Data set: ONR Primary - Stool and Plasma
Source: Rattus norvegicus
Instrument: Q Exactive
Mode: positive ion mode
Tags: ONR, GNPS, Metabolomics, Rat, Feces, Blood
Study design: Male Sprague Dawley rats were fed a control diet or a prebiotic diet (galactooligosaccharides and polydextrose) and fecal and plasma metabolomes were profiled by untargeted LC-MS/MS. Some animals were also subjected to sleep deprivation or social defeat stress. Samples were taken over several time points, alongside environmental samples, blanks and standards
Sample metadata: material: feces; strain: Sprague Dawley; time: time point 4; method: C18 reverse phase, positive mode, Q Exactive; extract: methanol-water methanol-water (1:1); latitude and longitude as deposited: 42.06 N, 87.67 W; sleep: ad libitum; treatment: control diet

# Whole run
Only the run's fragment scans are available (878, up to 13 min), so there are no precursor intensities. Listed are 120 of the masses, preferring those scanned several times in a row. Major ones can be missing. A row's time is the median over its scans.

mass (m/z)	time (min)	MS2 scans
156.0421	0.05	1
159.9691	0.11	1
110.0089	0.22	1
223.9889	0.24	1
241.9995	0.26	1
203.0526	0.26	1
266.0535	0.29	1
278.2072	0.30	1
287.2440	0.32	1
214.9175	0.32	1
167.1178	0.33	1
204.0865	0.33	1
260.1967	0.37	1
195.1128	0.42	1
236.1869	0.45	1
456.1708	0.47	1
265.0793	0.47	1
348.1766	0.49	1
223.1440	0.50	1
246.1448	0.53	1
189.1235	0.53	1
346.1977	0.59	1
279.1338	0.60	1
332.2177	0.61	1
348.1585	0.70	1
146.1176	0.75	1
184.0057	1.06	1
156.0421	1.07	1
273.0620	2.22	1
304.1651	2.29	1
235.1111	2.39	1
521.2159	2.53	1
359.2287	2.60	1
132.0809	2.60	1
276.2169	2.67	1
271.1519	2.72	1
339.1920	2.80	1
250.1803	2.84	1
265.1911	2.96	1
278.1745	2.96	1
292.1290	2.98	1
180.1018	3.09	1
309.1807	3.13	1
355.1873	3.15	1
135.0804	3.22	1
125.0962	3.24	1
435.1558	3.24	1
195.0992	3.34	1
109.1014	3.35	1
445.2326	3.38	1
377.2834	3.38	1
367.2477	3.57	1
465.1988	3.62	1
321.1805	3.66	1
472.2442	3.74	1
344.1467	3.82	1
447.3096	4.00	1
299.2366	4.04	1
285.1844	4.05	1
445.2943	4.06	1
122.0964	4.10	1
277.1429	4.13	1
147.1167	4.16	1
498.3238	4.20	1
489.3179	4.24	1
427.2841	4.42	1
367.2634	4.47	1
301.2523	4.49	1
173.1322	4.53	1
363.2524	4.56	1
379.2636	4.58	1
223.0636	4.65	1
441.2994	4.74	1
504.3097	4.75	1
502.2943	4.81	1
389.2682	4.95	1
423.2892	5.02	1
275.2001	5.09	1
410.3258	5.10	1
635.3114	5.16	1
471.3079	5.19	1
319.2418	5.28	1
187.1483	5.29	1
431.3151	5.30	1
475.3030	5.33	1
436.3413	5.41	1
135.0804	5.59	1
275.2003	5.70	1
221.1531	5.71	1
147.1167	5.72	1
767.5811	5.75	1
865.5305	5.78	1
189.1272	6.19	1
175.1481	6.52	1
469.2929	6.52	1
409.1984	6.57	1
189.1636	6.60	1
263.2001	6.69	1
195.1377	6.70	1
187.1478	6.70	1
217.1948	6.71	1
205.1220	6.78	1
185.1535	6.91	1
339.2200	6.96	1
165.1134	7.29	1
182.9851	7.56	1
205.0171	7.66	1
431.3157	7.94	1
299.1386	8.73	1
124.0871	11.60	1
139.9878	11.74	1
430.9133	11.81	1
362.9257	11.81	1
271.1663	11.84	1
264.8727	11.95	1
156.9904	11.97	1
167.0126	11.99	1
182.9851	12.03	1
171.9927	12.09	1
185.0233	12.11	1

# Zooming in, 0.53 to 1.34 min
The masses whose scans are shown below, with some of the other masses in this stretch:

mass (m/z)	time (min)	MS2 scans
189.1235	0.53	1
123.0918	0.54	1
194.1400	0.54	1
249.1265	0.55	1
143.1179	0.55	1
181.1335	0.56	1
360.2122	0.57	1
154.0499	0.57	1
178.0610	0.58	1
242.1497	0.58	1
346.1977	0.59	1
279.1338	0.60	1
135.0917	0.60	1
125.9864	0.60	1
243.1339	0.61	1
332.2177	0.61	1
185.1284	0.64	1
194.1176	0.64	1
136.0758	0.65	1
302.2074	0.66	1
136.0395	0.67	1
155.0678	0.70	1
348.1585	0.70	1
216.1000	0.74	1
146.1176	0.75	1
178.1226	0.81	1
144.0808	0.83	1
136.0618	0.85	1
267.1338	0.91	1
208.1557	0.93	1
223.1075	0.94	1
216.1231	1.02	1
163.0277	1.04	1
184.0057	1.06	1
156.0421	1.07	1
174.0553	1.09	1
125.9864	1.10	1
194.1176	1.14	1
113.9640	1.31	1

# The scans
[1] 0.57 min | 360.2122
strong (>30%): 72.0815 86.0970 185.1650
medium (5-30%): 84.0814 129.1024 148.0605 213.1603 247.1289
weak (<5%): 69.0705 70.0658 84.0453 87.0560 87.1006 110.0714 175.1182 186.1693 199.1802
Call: Ion C16H30N3O6+, likely [M+H]+ of C16H29N3O6; structure open. Class: Polypeptides.
Assigned peaks:
m/z 70.0658 C4H8N+
m/z 72.0815 C4H10N+
m/z 84.0814 C5H10N+
m/z 86.0970 C5H12N+
m/z 110.0714 C5H8N3+
m/z 129.1024 C6H13N2O+
m/z 148.0605 C5H10NO4+
m/z 185.1650 C10H21N2O+
m/z 199.1802 C11H23N2O+
m/z 213.1603 C11H21N2O2+
m/z 247.1289 C10H19N2O5+
Candidates for C16H29N3O6 [M+H]+, with the chance of each:
Leu-Val-Glu, CC(C)CC(N)C(=O)NC(C(=O)NC(CCC(=O)O)C(=O)O)C(C)C (0.18)
Ile-Val-Glu, CCC(C)C(N)C(=O)NC(C(=O)NC(CCC(=O)O)C(=O)O)C(C)C (0.09)
Val-Leu-Glu, CC(C)CC(NC(=O)C(N)C(C)C)C(=O)NC(CCC(=O)O)C(=O)O (0.04)
not listed (0.69)

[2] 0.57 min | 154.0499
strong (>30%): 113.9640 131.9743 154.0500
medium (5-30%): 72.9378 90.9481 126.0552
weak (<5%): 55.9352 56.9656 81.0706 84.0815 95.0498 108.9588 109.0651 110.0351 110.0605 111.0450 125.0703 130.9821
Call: Likely inorganic or metal-containing ion.

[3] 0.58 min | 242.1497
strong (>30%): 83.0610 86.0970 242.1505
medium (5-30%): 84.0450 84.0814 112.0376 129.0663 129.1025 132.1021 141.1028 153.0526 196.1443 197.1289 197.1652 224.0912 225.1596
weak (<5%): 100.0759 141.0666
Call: Ion formula C11H20N3O3+; adduct and structure open.
Assigned peaks:
m/z 83.0610 C4H7N2+
m/z 84.0450 C4H6NO+
m/z 84.0814 C5H10N+
m/z 86.0970 C5H12N+
m/z 129.0663 C5H9N2O2+
m/z 129.1025 C6H13N2O+
m/z 132.1021 C6H14NO2+
m/z 141.1028 C7H13N2O+
m/z 196.1443 C10H18N3O+ loss of CH2O2
m/z 197.1289 C10H17N2O2+ loss of CH3NO
m/z 242.1505 precursor

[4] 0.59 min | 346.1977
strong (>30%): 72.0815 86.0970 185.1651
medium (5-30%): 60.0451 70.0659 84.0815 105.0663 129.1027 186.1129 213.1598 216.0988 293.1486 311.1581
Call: [M+H]+ of C15H27N3O6; a weak lead is Leu-Asp-Val, CC(C)CC(N)C(=O)NC(CC(=O)O)C(=O)NC(C(=O)O)C(C)C or something close to it. Class: Polypeptides.
Assigned peaks:
m/z 60.0451 C2H6NO+
m/z 70.0659 C4H8N+
m/z 72.0815 C4H10N+
m/z 84.0815 C5H10N+
m/z 86.0970 C5H12N+
m/z 105.0663 C3H9N2O2+
m/z 129.1027 C6H13N2O+
m/z 185.1651 C10H21N2O+
m/z 186.1129 C9H16NO3+
m/z 213.1598 C11H21N2O2+
m/z 216.0988 C8H14N3O4+

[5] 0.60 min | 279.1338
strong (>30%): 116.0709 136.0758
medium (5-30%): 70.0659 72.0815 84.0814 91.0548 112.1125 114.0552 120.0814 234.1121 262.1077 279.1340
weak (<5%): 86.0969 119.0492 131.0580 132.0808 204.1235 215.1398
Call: Neutral formula C14H18N2O4 ([M+H]+); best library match tyrosyl-proline, SMILES NC(Cc1ccc(O)cc1)C(=O)N1CCCC1C(=O)O.
Assigned peaks:
m/z 70.0659 C4H8N+ pyrrolinium (proline/pyrrolidine immonium)
m/z 72.0815 C4H10N+
m/z 84.0814 C5H10N+
m/z 86.0969 C5H12N+
m/z 91.0548 C7H7+ benzyl/tropylium
m/z 114.0552 C5H8NO2+
m/z 116.0709 C5H10NO2+
m/z 119.0492 C8H7O+
m/z 120.0814 C8H10N+ phenylalanine immonium
m/z 132.0808 C9H10N+
m/z 136.0758 C8H10NO+ tyrosine immonium
m/z 234.1121 C13H16NO3+ loss of CH3NO
m/z 262.1077 C14H16NO4+ loss of NH3
m/z 279.1340 precursor

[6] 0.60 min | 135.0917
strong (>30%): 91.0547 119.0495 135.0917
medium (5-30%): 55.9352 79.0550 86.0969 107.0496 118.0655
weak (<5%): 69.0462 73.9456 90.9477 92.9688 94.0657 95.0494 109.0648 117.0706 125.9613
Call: Ion formula C8H11N2+; adduct and structure open.
Assigned peaks:
m/z 79.0550 C6H7+ loss of C2H4N2
m/z 91.0547 C7H7+ loss of CH4N2
m/z 94.0657 C6H8N+ loss of C2H3N
m/z 118.0655 C8H8N+ loss of NH3
m/z 135.0917 precursor

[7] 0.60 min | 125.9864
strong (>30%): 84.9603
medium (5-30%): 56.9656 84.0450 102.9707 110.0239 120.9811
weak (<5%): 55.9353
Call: Likely calcium adduct ion: CaC3H4NO2+.

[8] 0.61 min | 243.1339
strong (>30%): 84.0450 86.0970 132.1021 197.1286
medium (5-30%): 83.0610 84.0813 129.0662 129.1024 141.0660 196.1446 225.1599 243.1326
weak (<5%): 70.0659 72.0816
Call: Ion formula C11H19N2O4+; adduct and structure open.
Assigned peaks:
m/z 83.0610 C4H7N2+
m/z 84.0450 C4H6NO+
m/z 84.0813 C5H10N+
m/z 86.0970 C5H12N+
m/z 129.0662 C5H9N2O2+
m/z 129.1024 C6H13N2O+
m/z 132.1021 C6H14NO2+
m/z 141.0660 C6H9N2O2+
m/z 197.1286 C10H17N2O2+ loss of CH2O2
m/z 243.1326 precursor

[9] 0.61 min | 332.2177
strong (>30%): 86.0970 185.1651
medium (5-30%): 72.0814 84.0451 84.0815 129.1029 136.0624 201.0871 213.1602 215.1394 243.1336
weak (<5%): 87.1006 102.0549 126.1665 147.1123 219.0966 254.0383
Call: Ion C15H30N3O5+, likely [M+H]+ of C15H29N3O5; structure open.
Assigned peaks:
m/z 72.0814 C4H10N+
m/z 84.0451 C4H6NO+
m/z 84.0815 C5H10N+
m/z 86.0970 C5H12N+
m/z 102.0549 C4H8NO2+
m/z 129.1029 C6H13N2O+
m/z 147.1123 C6H15N2O2+
m/z 185.1651 C10H21N2O+
m/z 201.0871 C8H13N2O4+
m/z 213.1602 C11H21N2O2+
m/z 215.1394 C10H19N2O3+
m/z 243.1336 C11H19N2O4+ loss of C4H11NO
Candidates for C15H29N3O5 [M+H]+, with the chance of each:
Leu-Val-Thr, CC(C)CC(N)C(=O)NC(C(=O)NC(C(=O)O)C(C)O)C(C)C (0.09)
Ile-Val-Thr, CCC(C)C(N)C(=O)NC(C(=O)NC(C(=O)O)C(C)O)C(C)C (0.03)
not listed (0.88)

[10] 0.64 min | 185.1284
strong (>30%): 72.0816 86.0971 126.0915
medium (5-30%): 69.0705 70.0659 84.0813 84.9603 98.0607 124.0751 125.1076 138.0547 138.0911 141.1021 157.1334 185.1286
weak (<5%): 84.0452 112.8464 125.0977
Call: Ion formula C9H17N2O2+; adduct and structure open.
Assigned peaks:
m/z 69.0705 C5H9+
m/z 70.0659 C4H8N+
m/z 72.0816 C4H10N+
m/z 84.0452 C4H6NO+
m/z 84.0813 C5H10N+
m/z 86.0971 C5H12N+ loss of C4H5NO2
m/z 98.0607 C5H8NO+ loss of C4H9NO
m/z 124.0751 C7H10NO+ loss of C2H7NO
m/z 125.1076 C7H13N2+ loss of C2H4O2
m/z 126.0915 C7H12NO+ loss of C2H5NO
m/z 138.0911 C8H12NO+ loss of CH5NO
m/z 141.1021 C7H13N2O+ loss of C2H4O
m/z 157.1334 C8H17N2O+ loss of CO
m/z 185.1286 precursor

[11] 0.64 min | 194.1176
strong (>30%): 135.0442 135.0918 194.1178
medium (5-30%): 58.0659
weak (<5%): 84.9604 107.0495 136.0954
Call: Best ion formula, uncertain: C11H16NO2+.

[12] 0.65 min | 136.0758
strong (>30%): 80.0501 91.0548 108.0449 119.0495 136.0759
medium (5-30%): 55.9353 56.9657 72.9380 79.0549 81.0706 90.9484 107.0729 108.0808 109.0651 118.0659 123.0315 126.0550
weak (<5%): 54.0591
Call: Ion formula C8H10NO+; adduct and structure open. This scan alone may not settle the call.
Assigned peaks:
m/z 79.0549 C6H7+ loss of C2H3NO
m/z 80.0501 C5H6N+ loss of C3H4O
m/z 81.0706 C6H9+ loss of C2HNO
m/z 91.0548 C7H7+ loss of CH3NO
m/z 108.0449 C6H6NO+ loss of C2H4
m/z 108.0808 C7H10N+ loss of CO
m/z 109.0651 C7H9O+ loss of HCN
m/z 118.0659 C8H8N+ loss of H2O
m/z 119.0495 C8H7O+ loss of NH3
m/z 136.0759 precursor

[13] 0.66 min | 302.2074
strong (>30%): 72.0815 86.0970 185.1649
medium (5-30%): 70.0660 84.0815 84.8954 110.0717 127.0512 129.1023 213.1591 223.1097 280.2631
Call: [M+H]+ of C14H27N3O4; a weak lead is Ile-Val-Ala, CCC(C)C(N)C(=O)NC(C(=O)NC(C)C(=O)O)C(C)C or something close to it.
Assigned peaks:
m/z 70.0660 C4H8N+
m/z 72.0815 C4H10N+
m/z 84.0815 C5H10N+
m/z 86.0970 C5H12N+
m/z 110.0717 C5H8N3+
m/z 127.0512 C5H7N2O2+
m/z 129.1023 C6H13N2O+
m/z 185.1649 C10H21N2O+
Candidates for C14H27N3O4 [M+H]+, with the chance of each:
Ile-Val-Ala, CCC(C)C(N)C(=O)NC(C(=O)NC(C)C(=O)O)C(C)C (0.24)
Val-Ile-Ala, CCC(C)C(NC(=O)C(N)C(C)C)C(=O)NC(C)C(=O)O (0.04)
Leu-Val-Ala, CC(C)CC(N)C(=O)NC(C(=O)NC(C)C(=O)O)C(C)C (0.03)
not listed (0.69)

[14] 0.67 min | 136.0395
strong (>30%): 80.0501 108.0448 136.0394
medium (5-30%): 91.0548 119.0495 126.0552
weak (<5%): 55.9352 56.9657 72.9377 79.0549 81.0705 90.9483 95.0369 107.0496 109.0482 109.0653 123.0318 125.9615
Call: Likely 5-Aminosalicylic acid, Nc1ccc(O)c(C(=O)O)c1 (C7H7NO3, [M+H-H2O]+).
Assigned peaks:
m/z 80.0501 C5H6N+ loss of C2O2
m/z 108.0448 C6H6NO+ loss of CO
m/z 136.0394 precursor
Candidates for C7H7NO3 [M+H-H2O]+, with the chance of each:
5-Aminosalicylic acid, Nc1ccc(O)c(C(=O)O)c1 (0.89)
not listed (0.11)

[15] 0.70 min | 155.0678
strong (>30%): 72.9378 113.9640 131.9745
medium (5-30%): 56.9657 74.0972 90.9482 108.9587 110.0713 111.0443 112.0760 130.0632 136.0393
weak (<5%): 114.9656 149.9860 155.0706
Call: By mass alone: 111.0443 C6H7O2+, 110.0713 C5H8N3+. No confident formula. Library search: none.

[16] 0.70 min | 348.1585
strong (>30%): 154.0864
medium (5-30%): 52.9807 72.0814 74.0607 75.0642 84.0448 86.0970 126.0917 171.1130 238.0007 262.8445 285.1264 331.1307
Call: Best ion formula, uncertain: C14H26N3O5S+.
Assigned peaks:
m/z 72.0814 C4H10N+
m/z 74.0607 C3H8NO+
m/z 84.0448 C4H6NO+
m/z 86.0970 C5H12N+
m/z 126.0917 C7H12NO+
m/z 154.0864 C8H12NO2+
m/z 171.1130 C8H15N2O2+
m/z 285.1264 C13H21N2O3S+ loss of CH5NO2

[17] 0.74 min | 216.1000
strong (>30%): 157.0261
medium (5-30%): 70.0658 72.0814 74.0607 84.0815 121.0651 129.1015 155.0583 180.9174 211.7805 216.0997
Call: Best ion formula, uncertain: C11H15NNaO2+. This scan alone may not settle the call.
Assigned peaks:
m/z 70.0658 C4H8N+
m/z 72.0814 C4H10N+
m/z 74.0607 C3H8NO+
m/z 84.0815 C5H10N+
m/z 121.0651 C8H9O+ loss of C3H6NNaO
m/z 157.0261 C8H6NaO2+ loss of C3H9N
m/z 216.0997 precursor

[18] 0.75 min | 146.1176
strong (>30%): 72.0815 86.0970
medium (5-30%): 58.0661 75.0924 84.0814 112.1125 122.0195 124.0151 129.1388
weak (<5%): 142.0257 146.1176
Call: Ion formula C7H16NO2+; adduct and structure open. Class: Carboxylic acids and derivatives.
Assigned peaks:
m/z 58.0661 C3H8N+ loss of C4H8O2
m/z 72.0815 C4H10N+ loss of C3H6O2
m/z 84.0814 C5H10N+ loss of C2H6O2
m/z 86.0970 C5H12N+ loss of C2H4O2
m/z 146.1176 precursor

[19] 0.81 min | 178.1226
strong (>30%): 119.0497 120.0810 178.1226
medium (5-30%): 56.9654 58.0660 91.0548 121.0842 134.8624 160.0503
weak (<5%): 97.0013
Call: Ion formula C11H16NO+; adduct and structure open.
Assigned peaks:
m/z 58.0660 C3H8N+
m/z 91.0548 C7H7+ loss of C4H9NO
m/z 119.0497 C8H7O+ loss of C3H9N
m/z 120.0810 C8H10N+ loss of C3H6O
m/z 178.1226 precursor
Candidates for C11H16NO [M]+, with the chance of each:
(2-formylphenyl)methyl-trimethylazanium, C[N+](C)(C)Cc1ccccc1C=O (0.38)
trimethyl(phenacyl)azanium, C[N+](C)(C)CC(=O)c1ccccc1 (0.17)
(3-formylphenyl)methyl-trimethylazanium, C[N+](C)(C)Cc1cccc(C=O)c1 (0.05)
(4-formylphenyl)methyl-trimethylazanium, C[N+](C)(C)Cc1ccc(C=O)cc1 (0.05)
trimethyl-(4-methylbenzoyl)azanium, Cc1ccc(C(=O)[N+](C)(C)C)cc1 (0.04)
not listed (0.31)

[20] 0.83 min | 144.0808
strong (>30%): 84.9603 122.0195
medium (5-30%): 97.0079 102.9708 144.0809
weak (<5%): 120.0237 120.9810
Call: Best ion formula, uncertain: C10H10N+. This spectrum alone may not be enough to confirm it. Much of the strong signal is not assigned to this ion.

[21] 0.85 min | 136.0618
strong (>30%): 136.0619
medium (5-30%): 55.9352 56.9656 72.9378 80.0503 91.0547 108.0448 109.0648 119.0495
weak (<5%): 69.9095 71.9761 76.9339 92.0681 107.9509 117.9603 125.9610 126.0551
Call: Best ion formula, uncertain: C5H6N5+. This scan alone may not settle the call.

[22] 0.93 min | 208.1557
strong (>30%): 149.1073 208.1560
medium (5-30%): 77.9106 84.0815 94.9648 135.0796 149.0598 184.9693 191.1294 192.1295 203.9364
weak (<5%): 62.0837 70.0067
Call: Ion C10H18N5+, likely [M+H]+ of C10H17N5; structure open.
Assigned peaks:
m/z 84.0815 C5H10N+
m/z 149.1073 C9H13N2+ loss of CH5N3
m/z 191.1294 C10H15N4+ loss of NH3
m/z 208.1560 precursor
Candidates for C10H17N5 [M+H]+, with the chance of each:
2-[4-(pyridin-2-ylamino)butyl]guanidine, NC(N)=NCCCCNc1ccccn1 (0.16)
Cc1cc(N)nc(CCCN=C(N)N)c1 (in silico) (0.03)
not listed (0.81)

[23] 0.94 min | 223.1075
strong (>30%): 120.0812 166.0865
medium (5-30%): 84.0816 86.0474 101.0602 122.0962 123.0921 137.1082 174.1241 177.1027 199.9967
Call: [M+H]+ of C11H14N2O3; probably Glycyl-phenylalanine, NCC(=O)NC(Cc1ccccc1)C(=O)O or a near isomer.
Assigned peaks:
m/z 84.0816 C5H10N+
m/z 101.0602 C5H9O2+
m/z 120.0812 C8H10N+
m/z 122.0962 C8H12N+
m/z 123.0921 C7H11N2+
m/z 137.1082 C8H13N2+ loss of C3H2O3
m/z 166.0865 C9H12NO2+ loss of C2H3NO
m/z 177.1027 C10H13N2O+ loss of CH2O2

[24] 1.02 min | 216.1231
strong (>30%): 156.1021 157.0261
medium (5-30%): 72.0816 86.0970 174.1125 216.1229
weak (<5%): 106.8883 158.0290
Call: Best ion formula, uncertain: C10H18NO4+. Much of the strong signal is not assigned to this ion.

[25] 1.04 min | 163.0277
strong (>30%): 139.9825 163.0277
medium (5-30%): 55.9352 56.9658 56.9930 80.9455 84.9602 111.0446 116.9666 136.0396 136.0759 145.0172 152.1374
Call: Likely inorganic or metal-containing ion.

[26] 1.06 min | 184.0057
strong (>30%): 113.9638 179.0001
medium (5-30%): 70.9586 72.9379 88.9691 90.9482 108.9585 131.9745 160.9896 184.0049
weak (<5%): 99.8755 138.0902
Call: Likely inorganic or metal-containing ion.

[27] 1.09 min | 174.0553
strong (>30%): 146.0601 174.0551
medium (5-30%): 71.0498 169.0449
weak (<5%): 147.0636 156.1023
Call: [M+H]+ of C10H7NO2; best candidate, uncertain: 2-quinolinecarboxylic acid, O=C(O)c1ccc2ccccc2n1.
Assigned peaks:
m/z 146.0601 C9H8NO+ loss of CO
m/z 174.0551 precursor
Candidates for C10H7NO2 [M+H]+, with the chance of each:
2-quinolinecarboxylic acid, O=C(O)c1ccc2ccccc2n1 (0.62)
not listed (0.38)

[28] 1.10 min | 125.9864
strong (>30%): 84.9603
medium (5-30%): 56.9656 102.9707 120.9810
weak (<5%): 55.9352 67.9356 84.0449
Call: Likely calcium adduct ion: CaC3H4NO2+.

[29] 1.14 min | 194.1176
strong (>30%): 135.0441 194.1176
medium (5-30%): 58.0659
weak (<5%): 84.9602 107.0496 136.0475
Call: [M]+ of C11H16NO2; best candidate, uncertain: (4-carboxyphenyl)methyl-trimethylazanium, C[N+](C)(C)Cc1ccc(C(=O)O)cc1.
Assigned peaks:
m/z 58.0659 C3H8N+
m/z 107.0496 C7H7O+ loss of C4H9NO
m/z 135.0441 C8H7O2+ loss of C3H9N
m/z 194.1176 precursor
Candidates for C11H16NO2 [M]+, with the chance of each:
(4-carboxyphenyl)methyl-trimethylazanium, C[N+](C)(C)Cc1ccc(C(=O)O)cc1 (0.58)
(3-carboxyphenyl)methyl-trimethylazanium, C[N+](C)(C)Cc1cccc(C(=O)O)c1 (0.06)
not listed (0.36)

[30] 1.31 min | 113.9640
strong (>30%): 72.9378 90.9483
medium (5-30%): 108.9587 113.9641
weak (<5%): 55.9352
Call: Likely iron adduct ion: FeC2H4NO+.

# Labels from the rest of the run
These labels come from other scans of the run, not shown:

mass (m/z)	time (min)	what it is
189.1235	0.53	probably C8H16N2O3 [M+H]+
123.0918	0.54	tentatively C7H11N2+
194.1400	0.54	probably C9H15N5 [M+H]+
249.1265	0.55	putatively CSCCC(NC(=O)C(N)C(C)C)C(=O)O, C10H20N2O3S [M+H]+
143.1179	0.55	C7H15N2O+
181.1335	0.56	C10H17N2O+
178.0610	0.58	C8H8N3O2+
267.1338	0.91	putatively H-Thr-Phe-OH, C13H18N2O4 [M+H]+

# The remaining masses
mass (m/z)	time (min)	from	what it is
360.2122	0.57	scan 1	probably C16H29N3O6 [M+H]+
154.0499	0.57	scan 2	probably an inorganic or metal-containing ion
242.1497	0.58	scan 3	C11H20N3O3+
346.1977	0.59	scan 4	tentatively Leu-Asp-Val or an isomer, C15H27N3O6 [M+H]+
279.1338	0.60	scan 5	putatively tyrosyl-proline, C14H18N2O4 [M+H]+
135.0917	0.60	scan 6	C8H11N2+
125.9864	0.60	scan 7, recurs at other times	probably a calcium adduct ion (perhaps background, or a peak's tail)
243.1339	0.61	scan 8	C11H19N2O4+
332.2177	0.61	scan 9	probably C15H29N3O5 [M+H]+
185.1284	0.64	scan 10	C9H17N2O2+
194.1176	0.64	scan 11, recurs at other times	tentatively C11H16NO2+ (perhaps background, or a peak's tail)
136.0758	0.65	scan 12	probably C8H10NO+
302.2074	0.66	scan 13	tentatively Ile-Val-Ala or an isomer, C14H27N3O4 [M+H]+
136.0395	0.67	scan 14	likely 5-Aminosalicylic acid, C7H7NO3 [M+H-H2O]+
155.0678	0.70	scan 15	unknown
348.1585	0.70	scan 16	tentatively C14H26N3O5S+
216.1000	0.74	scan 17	tentatively C11H15NNaO2+
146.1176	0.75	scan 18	C7H16NO2+
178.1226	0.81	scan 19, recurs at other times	C11H16NO+ (perhaps background, or a peak's tail)
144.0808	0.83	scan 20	tentatively C10H10N+ (the spectrum may be mixed)
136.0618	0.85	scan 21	tentatively C5H6N5+
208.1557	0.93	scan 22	probably C10H17N5 [M+H]+
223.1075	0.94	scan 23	likely Glycyl-phenylalanine or an isomer, C11H14N2O3 [M+H]+
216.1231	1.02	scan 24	tentatively C10H18NO4+ (the spectrum may be mixed)
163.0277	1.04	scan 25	probably an inorganic or metal-containing ion
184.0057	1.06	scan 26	probably an inorganic or metal-containing ion
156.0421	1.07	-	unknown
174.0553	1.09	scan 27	tentatively 2-quinolinecarboxylic acid, C10H7NO2 [M+H]+
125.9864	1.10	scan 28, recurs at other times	probably a calcium adduct ion (perhaps background, or a peak's tail)
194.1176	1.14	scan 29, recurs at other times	tentatively (4-carboxyphenyl)methyl-trimethylazanium, C11H16NO2 [M]+, usually a lab contaminant (perhaps background, or a peak's tail)
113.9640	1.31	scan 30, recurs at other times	probably an iron adduct ion (perhaps background, or a peak's tail)